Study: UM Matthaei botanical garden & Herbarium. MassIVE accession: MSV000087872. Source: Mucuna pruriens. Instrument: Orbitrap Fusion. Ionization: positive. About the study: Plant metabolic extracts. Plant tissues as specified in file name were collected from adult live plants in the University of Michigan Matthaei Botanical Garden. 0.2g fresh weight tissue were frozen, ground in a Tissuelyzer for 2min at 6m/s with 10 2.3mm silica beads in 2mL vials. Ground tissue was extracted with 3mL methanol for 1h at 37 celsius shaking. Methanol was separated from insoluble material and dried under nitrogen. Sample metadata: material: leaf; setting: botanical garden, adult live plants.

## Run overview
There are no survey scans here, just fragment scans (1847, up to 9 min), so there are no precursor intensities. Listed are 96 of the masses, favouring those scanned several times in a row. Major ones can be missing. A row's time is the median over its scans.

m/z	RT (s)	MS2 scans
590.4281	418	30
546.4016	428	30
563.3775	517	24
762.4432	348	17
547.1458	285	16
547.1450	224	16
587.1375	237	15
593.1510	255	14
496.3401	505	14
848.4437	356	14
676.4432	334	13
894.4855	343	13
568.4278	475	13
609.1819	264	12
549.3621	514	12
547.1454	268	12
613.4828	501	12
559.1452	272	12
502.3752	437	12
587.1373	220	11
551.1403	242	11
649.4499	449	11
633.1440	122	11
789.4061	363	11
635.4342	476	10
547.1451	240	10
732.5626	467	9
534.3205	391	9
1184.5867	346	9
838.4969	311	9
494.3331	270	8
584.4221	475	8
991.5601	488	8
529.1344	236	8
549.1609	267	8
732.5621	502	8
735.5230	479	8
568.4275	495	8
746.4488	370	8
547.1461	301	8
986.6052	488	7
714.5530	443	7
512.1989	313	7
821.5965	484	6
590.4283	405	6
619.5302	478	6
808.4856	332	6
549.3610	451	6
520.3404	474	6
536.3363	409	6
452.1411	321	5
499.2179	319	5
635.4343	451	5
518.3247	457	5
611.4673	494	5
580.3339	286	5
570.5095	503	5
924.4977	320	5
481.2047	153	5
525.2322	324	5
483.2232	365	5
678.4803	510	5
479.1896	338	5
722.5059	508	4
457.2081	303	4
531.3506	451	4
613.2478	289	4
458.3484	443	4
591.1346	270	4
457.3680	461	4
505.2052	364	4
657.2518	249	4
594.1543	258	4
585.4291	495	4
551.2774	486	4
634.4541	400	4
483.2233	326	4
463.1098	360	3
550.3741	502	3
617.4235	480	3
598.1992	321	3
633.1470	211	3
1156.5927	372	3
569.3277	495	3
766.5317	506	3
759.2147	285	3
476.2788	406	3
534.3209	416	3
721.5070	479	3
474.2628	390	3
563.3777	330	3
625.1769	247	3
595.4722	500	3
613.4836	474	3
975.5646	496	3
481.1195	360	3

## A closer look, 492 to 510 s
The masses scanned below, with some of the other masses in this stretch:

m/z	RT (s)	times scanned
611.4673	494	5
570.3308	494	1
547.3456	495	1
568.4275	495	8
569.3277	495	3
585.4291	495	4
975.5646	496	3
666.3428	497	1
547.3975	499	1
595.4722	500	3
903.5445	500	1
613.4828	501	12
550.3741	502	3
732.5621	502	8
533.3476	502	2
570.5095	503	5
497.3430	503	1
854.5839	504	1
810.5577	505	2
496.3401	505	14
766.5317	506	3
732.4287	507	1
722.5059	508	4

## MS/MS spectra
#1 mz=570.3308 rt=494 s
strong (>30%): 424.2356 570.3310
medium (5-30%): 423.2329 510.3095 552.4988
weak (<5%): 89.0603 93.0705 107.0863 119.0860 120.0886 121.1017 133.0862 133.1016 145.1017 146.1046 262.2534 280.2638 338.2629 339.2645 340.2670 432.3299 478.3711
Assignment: Precursor loses C2H4O2 to 510.3095. By mass alone: 145.1017 C11H13+, 133.1016 C10H13+, 133.0862 C6H13O3+, 119.0860 C9H11+, 89.0603 C4H9O2+.

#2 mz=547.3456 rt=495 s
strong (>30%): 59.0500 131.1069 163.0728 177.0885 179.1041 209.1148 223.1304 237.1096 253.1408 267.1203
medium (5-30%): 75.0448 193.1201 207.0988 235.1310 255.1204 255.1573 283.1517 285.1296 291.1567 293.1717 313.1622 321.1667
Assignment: By mass alone: 131.1069 C7H15O2+, 75.0448 C3H7O2+.

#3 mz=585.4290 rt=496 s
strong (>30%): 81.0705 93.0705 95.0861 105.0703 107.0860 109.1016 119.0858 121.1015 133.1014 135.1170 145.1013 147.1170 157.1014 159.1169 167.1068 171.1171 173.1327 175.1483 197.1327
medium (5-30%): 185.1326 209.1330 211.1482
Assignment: Tentatively Antheraxanthin, CC(C=CC=C(C)C=CC1=C(C)CC(O)CC1(C)C)=CC=CC=C(C)C=CC=C(C)C=CC12OC1(C)CC(O)CC2(C)C (C40H56O3, [M+H]+). Likely class: Prenol lipids.
Peak assignments: 81.0705: C6H9+; 93.0705: C7H9+; 95.0861: C7H11+; 105.0703: C8H9+; 107.0860: C8H11+; 109.1016: C8H13+; 119.0858: C9H11+; 121.1015: C9H13+; 133.1014: C10H13+; 135.1170: C10H15+; 145.1013: C11H13+; 147.1170: C11H15+; 157.1014: C12H13+; 159.1169: C12H15+; 167.1068: C10H15O2+; 171.1171: C13H15+; 173.1327: C13H17+; 175.1483: C13H19+; 185.1326: C14H17+; 197.1327: C15H17+; 209.1330: C16H17+; 211.1482: C16H19+
Chance of each structure for C40H56O3 [M+H]+: Antheraxanthin, CC(C=CC=C(C)C=CC1=C(C)CC(O)CC1(C)C)=CC=CC=C(C)C=CC=C(C)C=CC12OC1(C)CC(O)CC2(C)C 0.52; Flavoxanthin, CC(C=CC=C(C)C=CC1C(C)=CC(O)CC1(C)C)=CC=CC=C(C)C=CC=C(C)C1C=C2C(C)(C)CC(O)CC2(C)O1 0.14; CC(C=CC=C(C)C=CC1C(C)=CC(O)CC1(C)C)=CC=CC=C(C)C=CC=C(C)C=CC1(O)C(C)=CC(O)CC1(C)C 0.07; not listed 0.27

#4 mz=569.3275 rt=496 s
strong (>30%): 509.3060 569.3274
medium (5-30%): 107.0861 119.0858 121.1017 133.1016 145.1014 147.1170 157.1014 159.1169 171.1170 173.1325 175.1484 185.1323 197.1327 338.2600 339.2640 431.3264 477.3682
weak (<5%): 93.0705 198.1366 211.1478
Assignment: Precursor loses C2H4O2 to 509.3060. By mass alone: 173.1325 C13H17+, 171.1170 C13H15+, 159.1169 C12H15+, 157.1014 C12H13+, 147.1170 C11H15+, 145.1014 C11H13+, 133.1016 C10H13+, 121.1017 C9H13+, 119.0858 C9H11+, 107.0861 C8H11+, 93.0705 C7H9+. Candidate ion formulas, none certain: C25H49N2O12+ 0.09.

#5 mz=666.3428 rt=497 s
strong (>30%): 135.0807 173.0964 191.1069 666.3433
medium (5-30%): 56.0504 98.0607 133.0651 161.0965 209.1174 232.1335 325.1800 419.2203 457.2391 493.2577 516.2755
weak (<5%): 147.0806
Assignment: Ion formula probably C41H48NO7+.
Peak assignments: 56.0504: C3H6N+; 98.0607: C5H8NO+; 133.0651: C9H9O+; 135.0807: C9H11O+; 147.0806: C10H11O+; 161.0965: C11H13O+; 173.0964: C12H13O+; 191.1069: C12H15O2+; 209.1174: C12H17O3+; 232.1335: C14H18NO2+; 325.1800: C21H25O3+; 457.2391: C30H33O4+; 493.2577: C30H37O6+ (C11H11NO lost); 516.2755: C32H38NO5+ (C9H10O2 lost); 666.3433: C41H48NO7+ precursor

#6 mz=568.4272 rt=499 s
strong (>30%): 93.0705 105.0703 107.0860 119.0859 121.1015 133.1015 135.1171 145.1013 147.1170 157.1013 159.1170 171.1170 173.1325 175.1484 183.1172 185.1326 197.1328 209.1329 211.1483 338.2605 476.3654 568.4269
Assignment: By mass alone: 173.1325 C13H17+, 171.1170 C13H15+, 159.1170 C12H15+, 157.1013 C12H13+, 147.1170 C11H15+, 145.1013 C11H13+, 135.1171 C10H15+, 133.1015 C10H13+, 121.1015 C9H13+, 119.0859 C9H11+, 107.0860 C8H11+, 105.0703 C8H9+, 93.0705 C7H9+. Candidate ion formulas, none certain: C38H54N3O+ 0.23.

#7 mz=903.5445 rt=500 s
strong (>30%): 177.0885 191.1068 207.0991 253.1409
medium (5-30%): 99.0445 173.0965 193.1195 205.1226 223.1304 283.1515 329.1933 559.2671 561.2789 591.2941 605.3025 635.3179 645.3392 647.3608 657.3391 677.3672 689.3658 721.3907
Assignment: By mass alone: 99.0445 C5H7O2+.

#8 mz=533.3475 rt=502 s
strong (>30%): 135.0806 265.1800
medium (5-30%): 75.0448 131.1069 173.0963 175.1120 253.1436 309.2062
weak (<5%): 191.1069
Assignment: Likely CCCCOCCOCC(O)COc1ccc(C(C)(C)c2ccc(OCC(O)COCCCC)cc2)cc1 (C31H48O7, [M+H]+). Likely class: Benzene and substituted derivatives.
Peak assignments: 75.0448: C3H7O2+; 131.1069: C7H15O2+; 135.0806: C9H11O+; 173.0963: C12H13O+; 175.1120: C12H15O+; 191.1069: C12H15O2+; 253.1436: C14H21O4+; 265.1800: C16H25O3+; 309.2062: C18H29O4+
Chance of each structure for C31H48O7 [M+H]+: CCCCOCCOCC(O)COc1ccc(C(C)(C)c2ccc(OCC(O)COCCCC)cc2)cc1 0.74; not listed 0.26

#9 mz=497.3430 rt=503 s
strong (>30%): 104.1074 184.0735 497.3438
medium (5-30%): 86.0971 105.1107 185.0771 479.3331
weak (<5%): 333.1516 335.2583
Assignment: Composition C24H51NO7P+; not identified further. Likely class: Glycerophospholipids. What was isolated is the M+1 isotope of that ion.

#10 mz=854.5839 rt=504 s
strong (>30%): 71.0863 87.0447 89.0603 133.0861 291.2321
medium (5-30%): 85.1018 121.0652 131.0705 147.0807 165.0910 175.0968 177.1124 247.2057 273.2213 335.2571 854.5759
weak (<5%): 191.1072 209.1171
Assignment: [M+NH4]+ of C43H80O15; a weak lead is CCCCCCCCCc1ccc(OCCOCCOCCOCCOCCOCCOCCOCCOCCOCCOCCOCCOCCOCCO)cc1 or something close to it.
Peak assignments: 71.0863: C5H11+; 85.1018: C6H13+; 87.0447: C4H7O2+; 89.0603: C4H9O2+; 121.0652: C8H9O+; 131.0705: C6H11O3+; 133.0861: C6H13O3+; 147.0807: C10H11O+; 165.0910: C10H13O2+; 175.0968: C8H15O4+; 177.1124: C8H17O4+; 191.1072: C12H15O2+; 209.1171: C12H17O3+; 247.2057: C17H27O+; 273.2213: C19H29O+; 291.2321: C19H31O2+; 854.5759: C43H84NO15+ precursor
Chance of each structure for C43H80O15 [M+NH4]+: CCCCCCCCCc1ccc(OCCOCCOCCOCCOCCOCCOCCOCCOCCOCCOCCOCCOCCOCCO)cc1 0.33; CCC(C)CCC(CC)c1ccc(OCCOCCOCCOCCOCCOCCOCCOCCOCCOCCOCCOCCOCCOCCO)cc1 0.06; CCCCCCC(C)(C)c1ccc(OCCOCCOCCOCCOCCOCCOCCOCCOCCOCCOCCOCCOCCOCCO)cc1 0.04; not listed 0.57

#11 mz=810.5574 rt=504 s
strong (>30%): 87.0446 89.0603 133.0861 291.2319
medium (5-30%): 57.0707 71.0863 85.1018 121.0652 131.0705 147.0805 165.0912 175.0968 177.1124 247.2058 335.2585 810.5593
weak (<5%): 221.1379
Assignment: [M+NH4]+ of C41H76O14; a weak lead is CCCCCCCCCc1ccc(OCCOCCOCCOCCOCCOCCOCCOCCOCCOCCOCCOCCOCCO)cc1 or something close to it.
Peak assignments: 57.0707: C4H9+; 71.0863: C5H11+; 85.1018: C6H13+; 87.0446: C4H7O2+; 89.0603: C4H9O2+; 121.0652: C8H9O+; 131.0705: C6H11O3+; 133.0861: C6H13O3+; 147.0805: C10H11O+; 165.0912: C10H13O2+; 175.0968: C8H15O4+; 177.1124: C8H17O4+; 221.1379: C10H21O5+; 247.2058: C17H27O+; 291.2319: C19H31O2+; 335.2585: C21H35O3+; 810.5593: C41H80NO14+ precursor
Chance of each structure for C41H76O14 [M+NH4]+: CCCCCCCCCc1ccc(OCCOCCOCCOCCOCCOCCOCCOCCOCCOCCOCCOCCOCCO)cc1 0.23; CCCCCCC(C)(C)c1ccc(OCCOCCOCCOCCOCCOCCOCCOCCOCCOCCOCCOCCOCCO)cc1 0.05; CCC(C)CCC(CC)c1ccc(OCCOCCOCCOCCOCCOCCOCCOCCOCCOCCOCCOCCOCCO)cc1 0.05; CCCCCC(C)(CC)c1ccc(OCCOCCOCCOCCOCCOCCOCCOCCOCCOCCOCCOCCOCCO)cc1 0.03; not listed 0.64

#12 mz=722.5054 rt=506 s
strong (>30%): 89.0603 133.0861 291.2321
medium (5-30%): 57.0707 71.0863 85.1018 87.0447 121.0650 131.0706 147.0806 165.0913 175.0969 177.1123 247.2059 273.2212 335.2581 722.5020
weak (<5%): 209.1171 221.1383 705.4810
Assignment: [M+NH4]+ of C37H68O12; a weak lead is CCCCCCCCCc1ccc(OCCOCCOCCOCCOCCOCCOCCOCCOCCOCCOCCO)cc1 or something close to it. Likely class: Phenol ethers.
Peak assignments: 57.0707: C4H9+; 71.0863: C5H11+; 85.1018: C6H13+; 87.0447: C4H7O2+; 89.0603: C4H9O2+; 121.0650: C8H9O+; 131.0706: C6H11O3+; 133.0861: C6H13O3+; 147.0806: C10H11O+; 165.0913: C10H13O2+; 175.0969: C8H15O4+; 177.1123: C8H17O4+; 209.1171: C12H17O3+; 221.1383: C10H21O5+; 247.2059: C17H27O+; 273.2212: C19H29O+; 291.2321: C19H31O2+; 335.2581: C21H35O3+; 705.4810: C37H69O12+ (NH3 lost); 722.5020: C37H72NO12+ precursor
Chance of each structure for C37H68O12 [M+NH4]+: CCCCCCCCCc1ccc(OCCOCCOCCOCCOCCOCCOCCOCCOCCOCCOCCO)cc1 0.37; CCCCCCC(C)(C)c1ccc(OCCOCCOCCOCCOCCOCCOCCOCCOCCOCCOCCO)cc1 0.11; CCC(C)CCC(CC)c1ccc(OCCOCCOCCOCCOCCOCCOCCOCCOCCOCCOCCO)cc1 0.06; not listed 0.46

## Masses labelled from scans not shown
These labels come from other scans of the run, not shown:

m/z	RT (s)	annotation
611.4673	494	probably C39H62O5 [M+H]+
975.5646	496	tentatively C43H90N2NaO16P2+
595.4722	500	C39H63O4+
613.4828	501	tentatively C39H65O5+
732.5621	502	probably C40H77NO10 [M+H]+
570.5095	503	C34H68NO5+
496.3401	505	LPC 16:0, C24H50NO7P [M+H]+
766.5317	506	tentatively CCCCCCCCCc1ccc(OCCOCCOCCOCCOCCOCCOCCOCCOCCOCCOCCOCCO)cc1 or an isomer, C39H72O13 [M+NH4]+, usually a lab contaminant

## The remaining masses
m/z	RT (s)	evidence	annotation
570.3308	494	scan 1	no label
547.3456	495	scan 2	no label
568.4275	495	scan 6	no label
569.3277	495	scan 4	no label
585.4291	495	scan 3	tentatively Antheraxanthin, C40H56O3 [M+H]+
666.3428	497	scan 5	tentatively C41H48NO7+
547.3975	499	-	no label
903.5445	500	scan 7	no label
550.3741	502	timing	probably [M+NH4]+ of the molecule that gives 533.3476 (C31H48O7), usually a lab contaminant
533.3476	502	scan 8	likely CCCCOCCOCC(O)COc1ccc(C(C)(C)c2ccc(OCC(O)COCCCC)cc2)cc1, C31H48O7 [M+H]+, usually a lab contaminant
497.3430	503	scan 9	perhaps an isotope peak of C24H51NO7P+
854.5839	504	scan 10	tentatively CCCCCCCCCc1ccc(OCCOCCOCCOCCOCCOCCOCCOCCOCCOCCOCCOCCOCCOCCO)cc1 or an isomer, C43H80O15 [M+NH4]+, usually a lab contaminant
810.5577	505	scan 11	tentatively CCCCCCCCCc1ccc(OCCOCCOCCOCCOCCOCCOCCOCCOCCOCCOCCOCCOCCO)cc1 or an isomer, C41H76O14 [M+NH4]+, usually a lab contaminant
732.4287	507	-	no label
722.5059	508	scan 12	tentatively CCCCCCCCCc1ccc(OCCOCCOCCOCCOCCOCCOCCOCCOCCOCCOCCO)cc1 or an isomer, C37H68O12 [M+NH4]+, usually a lab contaminant

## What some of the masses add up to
- At 502 s, 2 masses probably come from one molecule, likely CCCCOCCOCC(O)COc1ccc(C(C)(C)c2ccc(OCC(O)COCCCC)cc2)cc1 (C31H48O7), usually a lab contaminant: 533.3476 [M+H]+ and 550.3741 [M+NH4]+.